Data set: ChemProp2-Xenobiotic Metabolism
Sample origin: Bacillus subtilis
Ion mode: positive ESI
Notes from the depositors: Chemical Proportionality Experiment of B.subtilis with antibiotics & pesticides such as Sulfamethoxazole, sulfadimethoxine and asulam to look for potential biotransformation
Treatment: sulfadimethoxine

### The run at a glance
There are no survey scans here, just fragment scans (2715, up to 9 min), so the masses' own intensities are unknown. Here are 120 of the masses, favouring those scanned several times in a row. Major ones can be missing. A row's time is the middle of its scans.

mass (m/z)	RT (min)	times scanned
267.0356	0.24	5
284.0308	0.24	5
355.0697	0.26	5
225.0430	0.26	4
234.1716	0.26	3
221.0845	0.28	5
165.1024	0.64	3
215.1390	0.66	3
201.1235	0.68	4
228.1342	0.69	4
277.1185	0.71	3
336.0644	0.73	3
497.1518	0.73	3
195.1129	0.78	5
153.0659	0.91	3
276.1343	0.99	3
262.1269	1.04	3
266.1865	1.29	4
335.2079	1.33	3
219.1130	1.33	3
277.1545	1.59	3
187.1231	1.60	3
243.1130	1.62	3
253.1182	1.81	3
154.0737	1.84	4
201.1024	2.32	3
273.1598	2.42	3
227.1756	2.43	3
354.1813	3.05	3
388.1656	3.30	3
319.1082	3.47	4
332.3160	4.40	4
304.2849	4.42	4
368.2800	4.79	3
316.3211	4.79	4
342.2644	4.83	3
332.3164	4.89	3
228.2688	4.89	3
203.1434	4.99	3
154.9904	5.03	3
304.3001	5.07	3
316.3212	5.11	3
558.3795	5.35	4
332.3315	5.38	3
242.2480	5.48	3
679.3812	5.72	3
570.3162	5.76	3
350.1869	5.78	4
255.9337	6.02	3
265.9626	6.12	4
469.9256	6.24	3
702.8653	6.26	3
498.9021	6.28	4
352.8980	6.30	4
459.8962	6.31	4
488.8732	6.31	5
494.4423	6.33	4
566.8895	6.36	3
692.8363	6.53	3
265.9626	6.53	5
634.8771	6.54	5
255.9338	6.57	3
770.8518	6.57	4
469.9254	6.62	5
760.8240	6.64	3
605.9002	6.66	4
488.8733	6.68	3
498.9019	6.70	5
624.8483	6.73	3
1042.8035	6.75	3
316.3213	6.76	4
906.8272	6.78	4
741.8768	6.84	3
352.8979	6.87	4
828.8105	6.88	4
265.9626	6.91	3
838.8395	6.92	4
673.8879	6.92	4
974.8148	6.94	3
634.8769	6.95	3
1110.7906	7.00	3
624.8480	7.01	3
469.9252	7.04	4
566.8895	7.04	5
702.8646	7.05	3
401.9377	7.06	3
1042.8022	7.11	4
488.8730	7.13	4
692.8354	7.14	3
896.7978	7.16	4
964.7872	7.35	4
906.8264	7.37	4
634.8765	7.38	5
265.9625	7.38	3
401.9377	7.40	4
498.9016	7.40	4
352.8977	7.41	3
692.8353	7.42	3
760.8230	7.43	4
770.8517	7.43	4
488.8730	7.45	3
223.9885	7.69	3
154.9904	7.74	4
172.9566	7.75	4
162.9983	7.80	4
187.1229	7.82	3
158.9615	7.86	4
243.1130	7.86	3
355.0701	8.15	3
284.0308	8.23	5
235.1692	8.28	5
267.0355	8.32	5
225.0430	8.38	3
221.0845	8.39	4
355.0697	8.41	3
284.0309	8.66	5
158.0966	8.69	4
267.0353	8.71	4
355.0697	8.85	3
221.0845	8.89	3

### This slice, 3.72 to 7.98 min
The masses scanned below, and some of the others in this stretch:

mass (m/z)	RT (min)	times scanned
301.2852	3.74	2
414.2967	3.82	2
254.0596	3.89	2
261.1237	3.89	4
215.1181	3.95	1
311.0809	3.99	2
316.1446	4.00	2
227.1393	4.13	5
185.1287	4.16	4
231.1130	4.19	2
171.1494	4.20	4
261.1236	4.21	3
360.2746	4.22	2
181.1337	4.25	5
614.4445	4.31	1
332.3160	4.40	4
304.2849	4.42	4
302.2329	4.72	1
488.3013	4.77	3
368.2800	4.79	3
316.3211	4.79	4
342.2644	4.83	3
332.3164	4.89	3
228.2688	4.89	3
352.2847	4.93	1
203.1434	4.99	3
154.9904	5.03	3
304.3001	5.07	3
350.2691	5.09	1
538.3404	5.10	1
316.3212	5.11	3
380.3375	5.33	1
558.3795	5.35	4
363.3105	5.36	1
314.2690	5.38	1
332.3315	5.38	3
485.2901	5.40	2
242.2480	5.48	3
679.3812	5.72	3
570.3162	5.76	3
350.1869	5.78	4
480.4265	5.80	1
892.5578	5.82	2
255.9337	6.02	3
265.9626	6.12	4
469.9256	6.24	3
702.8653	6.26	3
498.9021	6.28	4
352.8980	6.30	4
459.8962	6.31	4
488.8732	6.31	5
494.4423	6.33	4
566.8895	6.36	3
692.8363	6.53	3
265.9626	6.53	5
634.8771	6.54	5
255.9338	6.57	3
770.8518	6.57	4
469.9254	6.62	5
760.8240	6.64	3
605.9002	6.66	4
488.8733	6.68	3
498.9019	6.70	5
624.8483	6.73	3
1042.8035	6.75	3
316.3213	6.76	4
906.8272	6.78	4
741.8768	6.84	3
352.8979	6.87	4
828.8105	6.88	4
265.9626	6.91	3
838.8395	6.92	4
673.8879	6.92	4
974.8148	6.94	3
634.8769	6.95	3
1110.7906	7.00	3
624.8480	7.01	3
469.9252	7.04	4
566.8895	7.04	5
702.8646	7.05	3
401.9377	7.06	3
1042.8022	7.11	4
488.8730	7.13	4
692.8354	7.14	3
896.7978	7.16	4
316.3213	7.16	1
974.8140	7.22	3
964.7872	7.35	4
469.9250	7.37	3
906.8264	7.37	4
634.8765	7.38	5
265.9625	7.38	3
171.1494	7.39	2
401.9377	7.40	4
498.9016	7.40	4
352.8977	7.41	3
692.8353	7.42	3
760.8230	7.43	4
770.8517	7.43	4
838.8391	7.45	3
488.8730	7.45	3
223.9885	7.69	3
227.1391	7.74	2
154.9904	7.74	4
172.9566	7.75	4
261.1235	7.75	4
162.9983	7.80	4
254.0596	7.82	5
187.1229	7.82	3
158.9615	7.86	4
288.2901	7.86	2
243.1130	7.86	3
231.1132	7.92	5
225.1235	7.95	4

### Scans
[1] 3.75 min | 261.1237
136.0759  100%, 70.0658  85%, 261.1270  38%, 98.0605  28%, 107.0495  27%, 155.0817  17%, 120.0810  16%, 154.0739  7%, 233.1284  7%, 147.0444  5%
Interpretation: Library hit: cyclo(tyrosyl-prolyl); C14H16N2O3; [M+H]+; O=C1C(Cc2ccc(O)cc2)N=C(O)C2CCCN12. Belongs to Carboxylic acids and derivatives.
Peaks: 261.1270: C14H17N2O3+ (precursor); 233.1284: C13H17N2O2+; 155.0817: C7H11N2O2+ from *C1N=C(O)C2CCCN2C1=O; 147.0444: C9H7O2+; 136.0759: C8H10NO+ tyrosine immonium; 107.0495: C7H7O+ hydroxybenzyl; 98.0605: C5H8NO+; 70.0658: C4H8N+ pyrrolinium (proline/pyrrolidine immonium)

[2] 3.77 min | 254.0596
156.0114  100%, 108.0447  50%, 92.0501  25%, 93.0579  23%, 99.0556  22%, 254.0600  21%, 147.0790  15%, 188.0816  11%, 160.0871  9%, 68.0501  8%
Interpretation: C10H12N3O3S+; most likely C10H11N3O3S as [M+H]+. No structure assigned. (p = 1.00).
Peaks: 254.0600: C10H12N3O3S+ (precursor); 188.0816: C10H10N3O+; 160.0871: C9H10N3+; 156.0114: C6H6NO2S+; 147.0790: C8H9N3+•; 108.0447: C6H6NO+; 99.0556: C4H7N2O+; 93.0579: C6H7N+•; 92.0501: C6H6N+; 68.0501: C4H6N+

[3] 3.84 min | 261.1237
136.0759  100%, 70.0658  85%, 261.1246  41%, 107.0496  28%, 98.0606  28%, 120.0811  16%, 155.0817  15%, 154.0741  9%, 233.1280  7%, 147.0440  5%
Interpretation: cyclo(tyrosyl-prolyl), C14H16N2O3, [M+H]+, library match (level 2). SMILES O=C1C(Cc2ccc(O)cc2)N=C(O)C2CCCN12. (Carboxylic acids and derivatives).
Peaks: 261.1246: C14H17N2O3+ (precursor); 233.1280: C13H17N2O2+; 155.0817: C7H11N2O2+ from *C1N=C(O)C2CCCN2C1=O; 147.0440: C9H7O2+; 136.0759: C8H10NO+ tyrosine immonium; 107.0496: C7H7O+ hydroxybenzyl; 98.0606: C5H8NO+; 70.0658: C4H8N+ pyrrolinium (proline/pyrrolidine immonium)

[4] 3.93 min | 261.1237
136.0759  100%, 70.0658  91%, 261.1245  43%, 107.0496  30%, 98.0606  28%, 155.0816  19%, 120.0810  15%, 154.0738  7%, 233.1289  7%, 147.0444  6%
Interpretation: Level 2: cyclo(tyrosyl-prolyl) | C14H16N2O3 | [M+H]+ | O=C1C(Cc2ccc(O)cc2)N=C(O)C2CCCN12. Compound class: Organic acids and derivatives / Carboxylic acids and derivatives.
Peaks: 261.1245: C14H17N2O3+ (precursor); 233.1289: C13H17N2O2+; 155.0816: C7H11N2O2+ from *C1N=C(O)C2CCCN2C1=O; 147.0444: C9H7O2+; 136.0759: C8H10NO+ tyrosine immonium; 107.0496: C7H7O+ hydroxybenzyl; 98.0606: C5H8NO+; 70.0658: C4H8N+ pyrrolinium (proline/pyrrolidine immonium)

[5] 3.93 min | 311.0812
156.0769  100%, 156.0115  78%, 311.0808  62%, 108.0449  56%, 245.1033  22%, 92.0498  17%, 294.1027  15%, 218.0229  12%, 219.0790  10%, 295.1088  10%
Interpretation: [M+H]+, C12H14N4O4S, COc1cc(NS(=O)(=O)c2ccc(N)cc2)nc(OC)n1, Sulfadimethoxine [level 2] The isomer Sulfadoxine (COc1ncnc(NS(=O)(=O)c2ccc(N)cc2)c1OC) fits about as well. Belongs to Benzenoids > Benzene and substituted derivatives.
Peaks: 311.0808: C12H15N4O4S+ (precursor); 245.1033: C12H13N4O2+; 218.0229: C6H8N3O4S+; 156.0769: C6H10N3O2+; 156.0115: C6H6NO2S+; 108.0449: C6H6NO+; 92.0498: C6H6N+

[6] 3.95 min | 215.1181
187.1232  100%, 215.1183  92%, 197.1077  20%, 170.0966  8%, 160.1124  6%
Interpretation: The ion is C13H15N2O+. (p = 0.99).
Peaks: 215.1183: C13H15N2O+ (precursor); 197.1077: C13H13N2+; 187.1232: C12H15N2+; 170.0966: C12H12N+; 160.1124: C11H14N+

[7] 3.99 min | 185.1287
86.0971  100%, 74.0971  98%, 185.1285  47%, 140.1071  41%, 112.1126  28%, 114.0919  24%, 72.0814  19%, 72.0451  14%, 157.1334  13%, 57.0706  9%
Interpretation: The ion is C9H17N2O2+. (p = 1.00). Class: Carboxylic acids and derivatives.
Peaks: 185.1285: C9H17N2O2+ (precursor); 157.1334: C8H17N2O+; 140.1071: C8H14NO+; 114.0919: C6H12NO+; 112.1126: C7H14N+; 86.0971: C5H12N+; 74.0971: C4H12N+; 72.0814: C4H10N+; 72.0451: C3H6NO+; 57.0706: C4H9+
Candidates for C9H16N2O2 [M+H]+, with the chance of each: 3-methyl-6-(2-methylpropyl)piperazine-2,5-dione, CC(C)CC1NC(=O)C(C)NC1=O 0.16; 3-[(2S)-Butan-2-yl]-6-methylpiperazine-2,5-dione, CCC(C)C1NC(=O)C(C)NC1=O 0.08; something else 0.76

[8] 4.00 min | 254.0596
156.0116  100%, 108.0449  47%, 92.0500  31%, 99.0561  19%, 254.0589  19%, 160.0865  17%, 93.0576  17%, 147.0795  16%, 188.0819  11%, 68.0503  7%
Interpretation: C10H12N3O3S+; most likely C10H11N3O3S as [M+H]+. No structure assigned. (p = 1.00). Class: Benzene and substituted derivatives.
Peaks: 254.0589: C10H12N3O3S+ (precursor); 188.0819: C10H10N3O+; 160.0865: C9H10N3+; 156.0116: C6H6NO2S+; 147.0795: C8H9N3+•; 108.0449: C6H6NO+; 99.0561: C4H7N2O+; 93.0576: C6H7N+•; 92.0500: C6H6N+; 68.0503: C4H6N+

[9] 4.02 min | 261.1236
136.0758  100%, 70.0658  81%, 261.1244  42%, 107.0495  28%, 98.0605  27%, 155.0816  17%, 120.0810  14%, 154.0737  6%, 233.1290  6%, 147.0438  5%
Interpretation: Level 2: cyclo(tyrosyl-prolyl) | C14H16N2O3 | [M+H]+ | O=C1C(Cc2ccc(O)cc2)N=C(O)C2CCCN12.
Peaks: 261.1244: C14H17N2O3+ (precursor); 233.1290: C13H17N2O2+; 155.0816: C7H11N2O2+ from *C1N=C(O)C2CCCN2C1=O; 147.0438: C9H7O2+; 136.0758: C8H10NO+ tyrosine immonium; 107.0495: C7H7O+ hydroxybenzyl; 98.0605: C5H8NO+; 70.0658: C4H8N+ pyrrolinium (proline/pyrrolidine immonium)

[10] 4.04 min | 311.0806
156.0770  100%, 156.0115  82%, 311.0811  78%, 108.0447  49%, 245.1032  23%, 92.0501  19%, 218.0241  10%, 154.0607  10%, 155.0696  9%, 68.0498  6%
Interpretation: Putatively Sulfadimethoxine (C12H14N4O4S, [M+H]+): COc1cc(NS(=O)(=O)c2ccc(N)cc2)nc(OC)n1 The isomer Sulfadoxine (COc1ncnc(NS(=O)(=O)c2ccc(N)cc2)c1OC) fits about as well.
Peaks: 311.0811: C12H15N4O4S+ (precursor); 245.1032: C12H13N4O2+; 218.0241: C6H8N3O4S+; 156.0770: C6H10N3O2+; 156.0115: C6H6NO2S+; 154.0607: C6H8N3O2+; 108.0447: C6H6NO+; 92.0501: C6H6N+

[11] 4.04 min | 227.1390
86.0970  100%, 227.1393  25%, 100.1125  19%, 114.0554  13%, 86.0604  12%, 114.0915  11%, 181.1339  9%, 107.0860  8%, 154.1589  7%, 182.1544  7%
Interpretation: C11H19N2O3+; most likely C11H18N2O3 as [M+H]+. No structure assigned. (p = 0.83). Class: Carboxylic acids and derivatives.
Peaks: 227.1393: C11H19N2O3+ (precursor); 181.1339: C10H17N2O+; 114.0915: C6H12NO+; 114.0554: C5H8NO2+; 107.0860: C8H11+; 100.1125: C6H14N+; 86.0970: C5H12N+; 86.0604: C4H8NO+
Candidates for C11H18N2O3 [M+H]+, with the chance of each: cyclo(L-Leu-L-4-Hyp), CC(C)CC1NC(=O)C2CC(O)CN2C1=O 0.15; CC(C)CC1NC(=O)C2C(O)CCN2C1=O 0.11; CCC(C)C1NC(=O)C2CC(O)CN2C1=O 0.06; CCC(C)C1NC(=O)C2C(O)CCN2C1=O 0.04; CC(C)CC1N=C(O)C2CCC(O)N2C1=O 0.03; something else 0.61

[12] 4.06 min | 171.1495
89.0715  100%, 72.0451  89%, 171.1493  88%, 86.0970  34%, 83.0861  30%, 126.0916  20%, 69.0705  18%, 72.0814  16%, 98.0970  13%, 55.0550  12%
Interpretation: C9H19N2O+; most likely C9H18N2O as [M+H]+. No structure assigned. (p = 0.93).
Peaks: 171.1493: C9H19N2O+ (precursor); 126.0916: C7H12NO+; 98.0970: C6H12N+; 89.0715: C3H9N2O+; 86.0970: C5H12N+; 83.0861: C6H11+; 72.0814: C4H10N+; 72.0451: C3H6NO+; 69.0705: C5H9+; 55.0550: C4H7+
Candidates for C9H18N2O [M+H]+, with the chance of each: 3-Cyclohexyl-1,1-dimethylurea, CN(C)C(=O)NC1CCCCC1 0.23; something else 0.77

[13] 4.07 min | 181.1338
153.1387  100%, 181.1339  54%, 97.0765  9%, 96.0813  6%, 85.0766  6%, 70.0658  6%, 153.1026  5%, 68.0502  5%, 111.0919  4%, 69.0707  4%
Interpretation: The ion is C10H17N2O+. (p = 1.00). Class: Carboxylic acids and derivatives.
Peaks: 181.1339: C10H17N2O+ (precursor); 153.1387: C9H17N2+; 153.1026: C8H13N2O+; 111.0919: C6H11N2+; 97.0765: C5H9N2+; 96.0813: C6H10N+; 85.0766: C4H9N2+; 70.0658: C4H8N+; 68.0502: C4H6N+

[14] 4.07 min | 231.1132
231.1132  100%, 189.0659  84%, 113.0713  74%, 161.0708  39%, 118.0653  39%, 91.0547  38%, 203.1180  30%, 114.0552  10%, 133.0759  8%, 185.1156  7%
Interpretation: The ion is C13H15N2O2+. (p = 0.99).
Peaks: 231.1132: C13H15N2O2+ (precursor); 203.1180: C12H15N2O+; 189.0659: C10H9N2O2+; 161.0708: C9H9N2O+; 133.0759: C8H9N2+; 118.0653: C8H8N+; 114.0552: C5H8NO2+; 113.0713: C5H9N2O+; 91.0547: C7H7+

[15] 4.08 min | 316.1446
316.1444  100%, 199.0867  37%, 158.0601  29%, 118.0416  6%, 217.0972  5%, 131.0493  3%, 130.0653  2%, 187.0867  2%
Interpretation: C20H18N3O+; most likely C20H17N3O as [M+H]+. No structure assigned. (p = 0.89). Class: Indoles and derivatives.
Peaks: 316.1444: C20H18N3O+ (precursor); 199.0867: C12H11N2O+; 187.0867: C11H11N2O+; 158.0601: C10H8NO+; 131.0493: C9H7O+; 130.0653: C9H8N+; 118.0416: C8H6O+•

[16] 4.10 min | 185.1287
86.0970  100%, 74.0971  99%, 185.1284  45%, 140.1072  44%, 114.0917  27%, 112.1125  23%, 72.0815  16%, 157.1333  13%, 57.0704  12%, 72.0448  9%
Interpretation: The ion is C9H17N2O2+. (p = 1.00). Class: Carboxylic acids and derivatives.
Peaks: 185.1284: C9H17N2O2+ (precursor); 157.1333: C8H17N2O+; 140.1072: C8H14NO+; 114.0917: C6H12NO+; 112.1125: C7H14N+; 86.0970: C5H12N+; 74.0971: C4H12N+; 72.0815: C4H10N+; 72.0448: C3H6NO+; 57.0704: C4H9+
Candidates for C9H16N2O2 [M+H]+, with the chance of each: 3-methyl-6-(2-methylpropyl)piperazine-2,5-dione, CC(C)CC1NC(=O)C(C)NC1=O 0.16; 3-[(2S)-Butan-2-yl]-6-methylpiperazine-2,5-dione, CCC(C)C1NC(=O)C(C)NC1=O 0.08; something else 0.76

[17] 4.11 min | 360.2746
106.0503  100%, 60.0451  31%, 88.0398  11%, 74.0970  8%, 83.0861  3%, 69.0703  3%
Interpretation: C19H38NO5+; most likely C19H37NO5 as [M+H]+. No structure assigned. (p = 0.98).
Peaks: 106.0503: C3H8NO3+; 88.0398: C3H6NO2+; 74.0970: C4H12N+; 60.0451: C2H6NO+

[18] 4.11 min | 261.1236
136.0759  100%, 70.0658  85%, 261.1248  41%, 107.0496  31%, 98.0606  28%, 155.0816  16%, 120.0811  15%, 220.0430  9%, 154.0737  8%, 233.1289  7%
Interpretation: Level 2: cyclo(tyrosyl-prolyl) | C14H16N2O3 | [M+H]+ | c1cc(O)ccc1CC1N=C(O)C2CCCN2C1=O. Class: Organic acids and derivatives > Carboxylic acids and derivatives.
Peaks: 261.1248: C14H17N2O3+ (precursor); 233.1289: C13H17N2O2+; 155.0816: C7H11N2O2+ from *C1N=C(O)C2CCCN2C1=O; 136.0759: C8H10NO+ tyrosine immonium; 107.0496: C7H7O+ hydroxybenzyl; 98.0606: C5H8NO+; 70.0658: C4H8N+ pyrrolinium (proline/pyrrolidine immonium)

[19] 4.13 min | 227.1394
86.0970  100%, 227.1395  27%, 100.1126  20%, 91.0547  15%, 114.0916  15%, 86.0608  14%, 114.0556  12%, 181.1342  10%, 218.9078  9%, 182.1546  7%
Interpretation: C11H19N2O3+; most likely C11H18N2O3 as [M+H]+. No structure assigned. (p = 0.82). Class: Carboxylic acids and derivatives.
Peaks: 227.1395: C11H19N2O3+ (precursor); 181.1342: C10H17N2O+; 114.0916: C6H12NO+; 114.0556: C5H8NO2+; 100.1126: C6H14N+; 91.0547: C7H7+; 86.0970: C5H12N+; 86.0608: C4H8NO+
Candidates for C11H18N2O3 [M+H]+, with the chance of each: cyclo(L-Leu-L-4-Hyp), CC(C)CC1NC(=O)C2CC(O)CN2C1=O 0.15; CC(C)CC1NC(=O)C2C(O)CCN2C1=O 0.11; CCC(C)C1NC(=O)C2CC(O)CN2C1=O 0.06; CCC(C)C1NC(=O)C2C(O)CCN2C1=O 0.04; CC(C)CC1N=C(O)C2CCC(O)N2C1=O 0.03; something else 0.61

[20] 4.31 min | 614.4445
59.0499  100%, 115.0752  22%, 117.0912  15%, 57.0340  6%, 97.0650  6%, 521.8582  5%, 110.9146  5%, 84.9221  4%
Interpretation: Low-mass fragments fit 117.0912 C6H13O2+, 115.0752 C6H11O2+, 97.0650 C6H9O+, 57.0340 C3H5O+. No formula scored well. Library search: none.

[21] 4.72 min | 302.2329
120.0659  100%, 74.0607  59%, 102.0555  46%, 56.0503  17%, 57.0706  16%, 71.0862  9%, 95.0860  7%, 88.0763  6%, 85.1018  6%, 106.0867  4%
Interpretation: C16H32NO4+; most likely C16H31NO4 as [M+H]+. No structure assigned. (p = 0.99). Class: Carboxylic acids and derivatives.
Peaks: 120.0659: C4H10NO3+; 106.0867: C4H12NO2+; 102.0555: C4H8NO2+; 95.0860: C7H11+; 88.0763: C4H10NO+; 85.1018: C6H13+; 74.0607: C3H8NO+; 71.0862: C5H11+; 57.0706: C4H9+; 56.0503: C3H6N+
Candidates for C16H31NO4 [M+H]+, with the chance of each: 2-[dodecanoyl(2-hydroxyethyl)amino]acetic acid, CCCCCCCCCCCC(=O)N(CCO)CC(=O)O 0.39; Thr-C12:0, CCCCCCCCCCCC(=O)NC(C(=O)O)C(C)O 0.09; something else 0.52

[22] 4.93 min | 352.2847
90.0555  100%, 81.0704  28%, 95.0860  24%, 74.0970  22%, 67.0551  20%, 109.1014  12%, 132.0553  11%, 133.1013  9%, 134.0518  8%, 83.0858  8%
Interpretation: Tentative: FA 18:2 amide of alanine (C21H37NO3, [M+H]+). The chain is known only by its carbons and double bonds. Class: N-acyl amide.
Peaks: 133.1013: C10H13+; 109.1014: C8H13+; 95.0860: C7H11+; 90.0555: C3H8NO2+; 83.0858: C6H11+; 81.0704: C6H9+; 67.0551: C5H7+

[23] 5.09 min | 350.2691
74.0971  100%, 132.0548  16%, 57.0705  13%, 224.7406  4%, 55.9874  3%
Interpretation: The ion is C21H36NO3+. (p = 0.98).
Peaks: 74.0971: C4H12N+; 57.0705: C4H9+

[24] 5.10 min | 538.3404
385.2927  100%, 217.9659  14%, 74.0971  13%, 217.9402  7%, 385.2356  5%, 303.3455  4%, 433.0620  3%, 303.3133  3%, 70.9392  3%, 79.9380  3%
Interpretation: Ranked ion formulas (unconfirmed): C24H55NNaO6P2+, score 0.18. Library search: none.

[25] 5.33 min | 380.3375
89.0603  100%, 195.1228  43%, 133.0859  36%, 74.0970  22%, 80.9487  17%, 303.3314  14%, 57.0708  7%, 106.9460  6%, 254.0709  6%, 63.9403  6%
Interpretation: The ion is C20H46NO5+. (p = 0.98). Class: Organooxygen compounds.
Peaks: 195.1228: C8H19O5+; 57.0708: C4H9+

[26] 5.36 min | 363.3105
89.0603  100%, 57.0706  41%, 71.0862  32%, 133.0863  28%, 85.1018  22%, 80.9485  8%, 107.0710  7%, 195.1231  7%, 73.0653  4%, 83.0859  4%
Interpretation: [M+H]+ of C20H42O5; probably 3,6,9,12-Tetraoxatetracosan-1-ol, CCCCCCCCCCCCOCCOCCOCCOCCO or a near isomer. (p = 0.90). Class: Organooxygen compounds.
Peaks: 195.1231: C8H19O5+; 107.0710: C4H11O3+; 85.1018: C6H13+; 73.0653: C4H9O+; 71.0862: C5H11+; 57.0706: C4H9+

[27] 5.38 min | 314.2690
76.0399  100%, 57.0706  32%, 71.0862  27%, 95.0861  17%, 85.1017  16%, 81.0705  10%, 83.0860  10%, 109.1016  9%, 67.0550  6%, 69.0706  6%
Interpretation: [M+H]+, C18H35NO3, CCCCCCCCCCCCCCCC(=O)NCC(=O)O, N-palmitoylglycine [level 2] Chain isomers are possible. (Carboxylic acids and derivatives).
Peaks: 109.1016: C8H13+; 95.0861: C7H11+; 85.1017: C6H13+; 83.0860: C6H11+; 81.0705: C6H9+; 76.0399: C2H6NO2+; 71.0862: C5H11+; 69.0706: C5H9+; 67.0550: C5H7+; 57.0706: C4H9+

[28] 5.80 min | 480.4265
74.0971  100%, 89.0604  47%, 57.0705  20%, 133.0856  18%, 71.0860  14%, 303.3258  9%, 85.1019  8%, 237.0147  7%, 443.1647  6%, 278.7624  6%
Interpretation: The ion is C26H58NO6+. (p = 0.98).
Peaks: 85.1019: C6H13+; 71.0860: C5H11+; 57.0705: C4H9+

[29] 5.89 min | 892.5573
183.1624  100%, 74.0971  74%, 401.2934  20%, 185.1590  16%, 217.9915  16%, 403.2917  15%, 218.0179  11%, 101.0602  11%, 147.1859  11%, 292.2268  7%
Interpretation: Low-mass fragments fit 101.0602 C5H9O2+, 74.0971 C4H12N+. No formula scored well. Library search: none.

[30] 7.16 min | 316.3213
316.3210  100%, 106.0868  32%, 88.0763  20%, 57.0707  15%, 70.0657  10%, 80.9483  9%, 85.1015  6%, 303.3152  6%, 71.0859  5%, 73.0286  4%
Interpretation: The ion is C19H42NO2+. (p = 1.00).
Peaks: 316.3210: C19H42NO2+ (precursor); 85.1015: C6H13+; 73.0286: C3H5O2+; 71.0859: C5H11+; 57.0707: C4H9+

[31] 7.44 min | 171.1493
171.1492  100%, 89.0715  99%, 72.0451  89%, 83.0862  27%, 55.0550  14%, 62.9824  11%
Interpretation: C9H19N2O+; most likely C9H18N2O as [M+H]+. No structure assigned. (p = 0.90).
Peaks: 171.1492: C9H19N2O+ (precursor); 89.0715: C3H9N2O+; 83.0862: C6H11+; 72.0451: C3H6NO+; 55.0550: C4H7+
Candidates for C9H18N2O [M+H]+, with the chance of each: 3-Cyclohexyl-1,1-dimethylurea, CN(C)C(=O)NC1CCCCC1 0.14; something else 0.86

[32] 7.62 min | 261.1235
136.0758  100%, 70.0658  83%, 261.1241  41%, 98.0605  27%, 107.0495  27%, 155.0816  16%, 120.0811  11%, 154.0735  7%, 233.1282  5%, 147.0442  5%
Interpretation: Neutral formula C14H16N2O3 ([M+H]+); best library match cyclo(tyrosyl-prolyl), SMILES O=C1C(Cc2ccc(O)cc2)N=C(O)C2CCCN12. No standard was run, so an isomer is possible.
Peaks: 261.1241: C14H17N2O3+ (precursor); 233.1282: C13H17N2O2+; 155.0816: C7H11N2O2+ from *C1N=C(O)C2CCCN2C1=O; 147.0442: C9H7O2+; 136.0758: C8H10NO+ tyrosine immonium; 107.0495: C7H7O+ hydroxybenzyl; 98.0605: C5H8NO+; 70.0658: C4H8N+ pyrrolinium (proline/pyrrolidine immonium)

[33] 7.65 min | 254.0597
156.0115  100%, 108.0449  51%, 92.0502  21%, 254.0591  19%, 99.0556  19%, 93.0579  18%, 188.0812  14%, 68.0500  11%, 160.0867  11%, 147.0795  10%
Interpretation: C10H12N3O3S+; most likely C10H11N3O3S as [M+H]+. No structure assigned. (p = 1.00). Class: Benzene and substituted derivatives.
Peaks: 254.0591: C10H12N3O3S+ (precursor); 160.0867: C9H10N3+; 156.0115: C6H6NO2S+; 108.0449: C6H6NO+; 99.0556: C4H7N2O+; 93.0579: C6H7N+•; 92.0502: C6H6N+; 68.0500: C4H6N+

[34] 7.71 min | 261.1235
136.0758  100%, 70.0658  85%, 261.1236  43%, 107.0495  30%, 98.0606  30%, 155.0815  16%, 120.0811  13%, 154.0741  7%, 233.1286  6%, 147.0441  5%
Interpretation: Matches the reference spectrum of cyclo(tyrosyl-prolyl). Formula C14H16N2O3, ion [M+H]+, structure O=C1C(Cc2ccc(O)cc2)N=C(O)C2CCCN12. Stereochemistry is not determined.
Peaks: 261.1236: C14H17N2O3+ (precursor); 233.1286: C13H17N2O2+; 155.0815: C7H11N2O2+ from *C1N=C(O)C2CCCN2C1=O; 147.0441: C9H7O2+; 136.0758: C8H10NO+ tyrosine immonium; 107.0495: C7H7O+ hydroxybenzyl; 98.0606: C5H8NO+; 70.0658: C4H8N+ pyrrolinium (proline/pyrrolidine immonium)

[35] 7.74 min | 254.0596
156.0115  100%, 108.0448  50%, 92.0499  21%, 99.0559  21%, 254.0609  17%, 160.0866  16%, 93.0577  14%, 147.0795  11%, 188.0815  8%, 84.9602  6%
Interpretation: C10H12N3O3S+; most likely C10H11N3O3S as [M+H]+. No structure assigned. (p = 1.00). Class: Benzene and substituted derivatives.
Peaks: 254.0609: C10H12N3O3S+ (precursor); 188.0815: C10H10N3O+; 160.0866: C9H10N3+; 156.0115: C6H6NO2S+; 147.0795: C8H9N3+•; 108.0448: C6H6NO+; 99.0559: C4H7N2O+; 93.0577: C6H7N+•; 92.0499: C6H6N+

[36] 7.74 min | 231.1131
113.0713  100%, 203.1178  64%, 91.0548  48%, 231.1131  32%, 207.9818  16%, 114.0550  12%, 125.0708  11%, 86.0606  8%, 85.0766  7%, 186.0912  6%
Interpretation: The ion is C13H15N2O2+. (p = 0.99).
Peaks: 231.1131: C13H15N2O2+ (precursor); 203.1178: C12H15N2O+; 186.0912: C12H12NO+; 125.0708: C6H9N2O+; 114.0550: C5H8NO2+; 113.0713: C5H9N2O+; 91.0548: C7H7+; 86.0606: C4H8NO+; 85.0766: C4H9N2+

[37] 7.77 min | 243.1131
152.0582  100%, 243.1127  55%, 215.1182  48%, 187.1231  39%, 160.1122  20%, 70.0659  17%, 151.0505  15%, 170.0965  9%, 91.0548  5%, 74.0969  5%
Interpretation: The ion is C14H15N2O2+. (p = 1.00).
Peaks: 243.1127: C14H15N2O2+ (precursor); 215.1182: C13H15N2O+; 187.1231: C12H15N2+; 170.0965: C12H12N+; 160.1122: C11H14N+; 152.0582: C7H8N2O2+•; 151.0505: C7H7N2O2+; 91.0548: C7H7+; 70.0659: C4H8N+

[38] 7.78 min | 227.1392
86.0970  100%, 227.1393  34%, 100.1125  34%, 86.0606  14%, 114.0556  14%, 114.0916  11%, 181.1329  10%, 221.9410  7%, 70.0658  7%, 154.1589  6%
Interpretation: C11H19N2O3+; most likely C11H18N2O3 as [M+H]+. No structure assigned. (p = 0.82). Class: Carboxylic acids and derivatives.
Peaks: 227.1393: C11H19N2O3+ (precursor); 114.0916: C6H12NO+; 114.0556: C5H8NO2+; 100.1125: C6H14N+; 86.0970: C5H12N+; 86.0606: C4H8NO+; 70.0658: C4H8N+
Candidates for C11H18N2O3 [M+H]+, with the chance of each: cyclo(L-Leu-L-4-Hyp), CC(C)CC1NC(=O)C2CC(O)CN2C1=O 0.15; CC(C)CC1NC(=O)C2C(O)CCN2C1=O 0.11; CCC(C)C1NC(=O)C2CC(O)CN2C1=O 0.06; CCC(C)C1NC(=O)C2C(O)CCN2C1=O 0.04; CC(C)CC1N=C(O)C2CCC(O)N2C1=O 0.03; something else 0.61

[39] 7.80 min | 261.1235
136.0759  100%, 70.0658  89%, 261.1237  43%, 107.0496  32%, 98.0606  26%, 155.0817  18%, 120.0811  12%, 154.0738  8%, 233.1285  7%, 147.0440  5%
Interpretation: Neutral formula C14H16N2O3 ([M+H]+); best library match cyclo(tyrosyl-prolyl), SMILES N12CCCC1C(O)=NC(Cc1ccc(O)cc1)C2=O.
Peaks: 261.1237: C14H17N2O3+ (precursor); 233.1285: C13H17N2O2+; 155.0817: C7H11N2O2+ from *C1N=C(O)C2CCCN2C1=O; 147.0440: C9H7O2+; 136.0759: C8H10NO+ tyrosine immonium; 107.0496: C7H7O+ hydroxybenzyl; 98.0606: C5H8NO+; 70.0658: C4H8N+ pyrrolinium (proline/pyrrolidine immonium)

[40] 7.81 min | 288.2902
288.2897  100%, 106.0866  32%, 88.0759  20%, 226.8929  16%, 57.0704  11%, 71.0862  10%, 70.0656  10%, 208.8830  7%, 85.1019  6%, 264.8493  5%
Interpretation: The ion is C17H38NO2+. (p = 0.98).
Peaks: 288.2897: C17H38NO2+ (precursor); 85.1019: C6H13+; 71.0862: C5H11+; 57.0704: C4H9+

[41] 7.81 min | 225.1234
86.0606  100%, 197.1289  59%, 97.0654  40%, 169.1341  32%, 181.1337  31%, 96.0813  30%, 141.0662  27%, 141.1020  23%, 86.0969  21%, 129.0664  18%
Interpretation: The ion is C11H17N2O3+. (p = 1.00).
Peaks: 197.1289: C10H17N2O2+; 181.1337: C10H17N2O+; 169.1341: C9H17N2O+; 141.1020: C7H13N2O+; 141.0662: C6H9N2O2+; 129.0664: C5H9N2O2+; 97.0654: C6H9O+; 96.0813: C6H10N+; 86.0969: C5H12N+; 86.0606: C4H8NO+

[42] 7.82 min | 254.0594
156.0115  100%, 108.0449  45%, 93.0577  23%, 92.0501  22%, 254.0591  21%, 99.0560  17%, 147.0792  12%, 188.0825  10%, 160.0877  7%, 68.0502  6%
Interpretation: C10H12N3O3S+; most likely C10H11N3O3S as [M+H]+. No structure assigned. (p = 1.00). Class: Benzene and substituted derivatives.
Peaks: 254.0591: C10H12N3O3S+ (precursor); 188.0825: C10H10N3O+; 160.0877: C9H10N3+; 156.0115: C6H6NO2S+; 147.0792: C8H9N3+•; 108.0449: C6H6NO+; 99.0560: C4H7N2O+; 93.0577: C6H7N+•; 92.0501: C6H6N+; 68.0502: C4H6N+

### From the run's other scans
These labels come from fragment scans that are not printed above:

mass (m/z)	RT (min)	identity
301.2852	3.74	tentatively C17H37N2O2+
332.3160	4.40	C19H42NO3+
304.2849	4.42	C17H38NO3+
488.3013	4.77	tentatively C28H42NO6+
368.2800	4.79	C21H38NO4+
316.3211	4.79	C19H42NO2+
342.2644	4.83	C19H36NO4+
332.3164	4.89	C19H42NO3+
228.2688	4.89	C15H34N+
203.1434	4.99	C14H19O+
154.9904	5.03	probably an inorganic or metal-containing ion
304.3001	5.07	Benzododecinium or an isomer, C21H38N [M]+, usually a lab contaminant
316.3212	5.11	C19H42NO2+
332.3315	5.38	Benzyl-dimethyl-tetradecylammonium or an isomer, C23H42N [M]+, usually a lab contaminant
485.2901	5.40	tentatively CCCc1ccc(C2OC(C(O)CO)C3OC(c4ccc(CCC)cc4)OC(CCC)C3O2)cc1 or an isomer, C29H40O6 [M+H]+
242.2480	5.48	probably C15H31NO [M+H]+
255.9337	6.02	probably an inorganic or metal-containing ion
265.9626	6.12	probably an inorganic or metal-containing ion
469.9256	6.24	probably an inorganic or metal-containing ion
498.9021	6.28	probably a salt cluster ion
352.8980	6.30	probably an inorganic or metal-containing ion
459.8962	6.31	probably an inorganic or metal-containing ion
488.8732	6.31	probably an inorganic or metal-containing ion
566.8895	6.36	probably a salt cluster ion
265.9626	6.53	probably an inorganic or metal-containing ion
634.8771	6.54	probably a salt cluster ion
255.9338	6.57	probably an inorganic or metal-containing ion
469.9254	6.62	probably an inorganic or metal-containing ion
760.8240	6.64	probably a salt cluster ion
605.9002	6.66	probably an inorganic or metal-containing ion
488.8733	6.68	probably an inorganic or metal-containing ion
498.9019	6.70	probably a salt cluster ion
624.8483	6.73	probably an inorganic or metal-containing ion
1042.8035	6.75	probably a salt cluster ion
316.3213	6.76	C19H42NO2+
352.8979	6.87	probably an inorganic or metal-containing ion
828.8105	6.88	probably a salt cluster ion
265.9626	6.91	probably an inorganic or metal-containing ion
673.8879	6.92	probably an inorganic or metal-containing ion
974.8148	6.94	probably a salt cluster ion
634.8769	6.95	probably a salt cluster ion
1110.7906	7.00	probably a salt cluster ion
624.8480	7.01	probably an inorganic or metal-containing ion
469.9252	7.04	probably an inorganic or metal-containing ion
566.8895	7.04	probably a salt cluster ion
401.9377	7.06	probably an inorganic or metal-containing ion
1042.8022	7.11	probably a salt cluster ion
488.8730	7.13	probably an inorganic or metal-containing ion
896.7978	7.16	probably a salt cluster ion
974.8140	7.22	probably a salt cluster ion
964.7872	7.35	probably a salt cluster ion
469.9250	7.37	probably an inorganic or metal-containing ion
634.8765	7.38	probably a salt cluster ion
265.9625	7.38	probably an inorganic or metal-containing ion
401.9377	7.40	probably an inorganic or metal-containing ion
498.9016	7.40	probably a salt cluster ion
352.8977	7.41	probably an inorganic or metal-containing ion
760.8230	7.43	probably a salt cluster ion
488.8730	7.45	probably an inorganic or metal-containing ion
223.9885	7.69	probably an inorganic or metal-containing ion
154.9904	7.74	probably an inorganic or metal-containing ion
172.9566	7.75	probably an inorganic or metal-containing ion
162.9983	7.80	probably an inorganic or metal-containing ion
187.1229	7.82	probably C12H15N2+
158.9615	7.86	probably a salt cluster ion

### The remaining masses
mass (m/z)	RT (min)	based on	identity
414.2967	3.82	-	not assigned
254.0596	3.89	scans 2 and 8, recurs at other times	probably C10H11N3O3S [M+H]+ (perhaps background, or a peak's tail)
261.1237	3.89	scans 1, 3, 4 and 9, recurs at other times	putatively cyclo(tyrosyl-prolyl), C14H16N2O3 [M+H]+ (perhaps background, or a peak's tail)
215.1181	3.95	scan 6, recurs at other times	C13H15N2O+ (perhaps background, or a peak's tail)
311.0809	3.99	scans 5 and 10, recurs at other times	putatively Sulfadimethoxine or an isomer, C12H14N4O4S [M+H]+, often an added standard (perhaps background, or a peak's tail)
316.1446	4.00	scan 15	probably C20H17N3O [M+H]+
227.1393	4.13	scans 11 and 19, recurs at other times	probably C11H18N2O3 [M+H]+ (perhaps background, or a peak's tail)
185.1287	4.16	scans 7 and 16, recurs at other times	C9H17N2O2+ (perhaps background, or a peak's tail)
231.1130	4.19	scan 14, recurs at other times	C13H15N2O2+ (perhaps background, or a peak's tail)
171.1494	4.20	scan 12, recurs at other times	probably C9H18N2O [M+H]+ (perhaps background, or a peak's tail)
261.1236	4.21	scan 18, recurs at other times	putatively cyclo(tyrosyl-prolyl), C14H16N2O3 [M+H]+ (perhaps background, or a peak's tail)
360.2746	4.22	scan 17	probably C19H37NO5 [M+H]+
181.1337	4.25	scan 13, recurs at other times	C10H17N2O+ (perhaps background, or a peak's tail)
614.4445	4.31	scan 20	not assigned
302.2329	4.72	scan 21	probably C16H31NO4 [M+H]+
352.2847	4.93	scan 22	tentatively FA 18:2 amide of alanine or an isomer, C21H37NO3 [M+H]+
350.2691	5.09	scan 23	C21H36NO3+
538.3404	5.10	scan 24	not assigned
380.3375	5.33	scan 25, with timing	probably [M+NH4]+ of the molecule that gives 363.3105 (likely 3,6,9,12-Tetraoxatetracosan-1-ol or an isomer), usually a lab contaminant
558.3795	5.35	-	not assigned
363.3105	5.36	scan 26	likely 3,6,9,12-Tetraoxatetracosan-1-ol or an isomer, C20H42O5 [M+H]+, usually a lab contaminant
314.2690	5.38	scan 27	putatively N-palmitoylglycine or an isomer, C18H35NO3 [M+H]+
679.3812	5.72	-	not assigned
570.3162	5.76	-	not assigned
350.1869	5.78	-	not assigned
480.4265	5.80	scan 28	C26H58NO6+
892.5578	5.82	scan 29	not assigned
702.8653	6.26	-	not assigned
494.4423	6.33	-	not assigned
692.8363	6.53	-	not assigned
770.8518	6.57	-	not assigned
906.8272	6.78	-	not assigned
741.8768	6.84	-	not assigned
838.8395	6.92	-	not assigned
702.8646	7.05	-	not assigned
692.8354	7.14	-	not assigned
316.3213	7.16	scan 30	C19H42NO2+
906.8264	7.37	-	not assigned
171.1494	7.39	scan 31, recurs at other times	probably C9H18N2O [M+H]+ (perhaps background, or a peak's tail)
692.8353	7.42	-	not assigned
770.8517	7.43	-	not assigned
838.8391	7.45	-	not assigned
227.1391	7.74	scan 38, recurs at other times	probably C11H18N2O3 [M+H]+ (perhaps background, or a peak's tail)
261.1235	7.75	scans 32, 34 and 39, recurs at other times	putatively cyclo(tyrosyl-prolyl), C14H16N2O3 [M+H]+ (perhaps background, or a peak's tail)
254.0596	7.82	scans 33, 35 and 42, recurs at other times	probably C10H11N3O3S [M+H]+ (perhaps background, or a peak's tail)
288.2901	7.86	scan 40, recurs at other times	C17H38NO2+ (perhaps background, or a peak's tail)
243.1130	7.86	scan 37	C14H15N2O2+
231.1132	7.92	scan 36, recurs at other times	C13H15N2O2+ (perhaps background, or a peak's tail)
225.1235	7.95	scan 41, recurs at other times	C11H17N2O3+ (perhaps background, or a peak's tail)

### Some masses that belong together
- At 5.36 min, 2 masses probably come from one molecule, likely 3,6,9,12-Tetraoxatetracosan-1-ol or an isomer (C20H42O5), usually a lab contaminant: 363.3105 [M+H]+ and 380.3375 [M+NH4]+.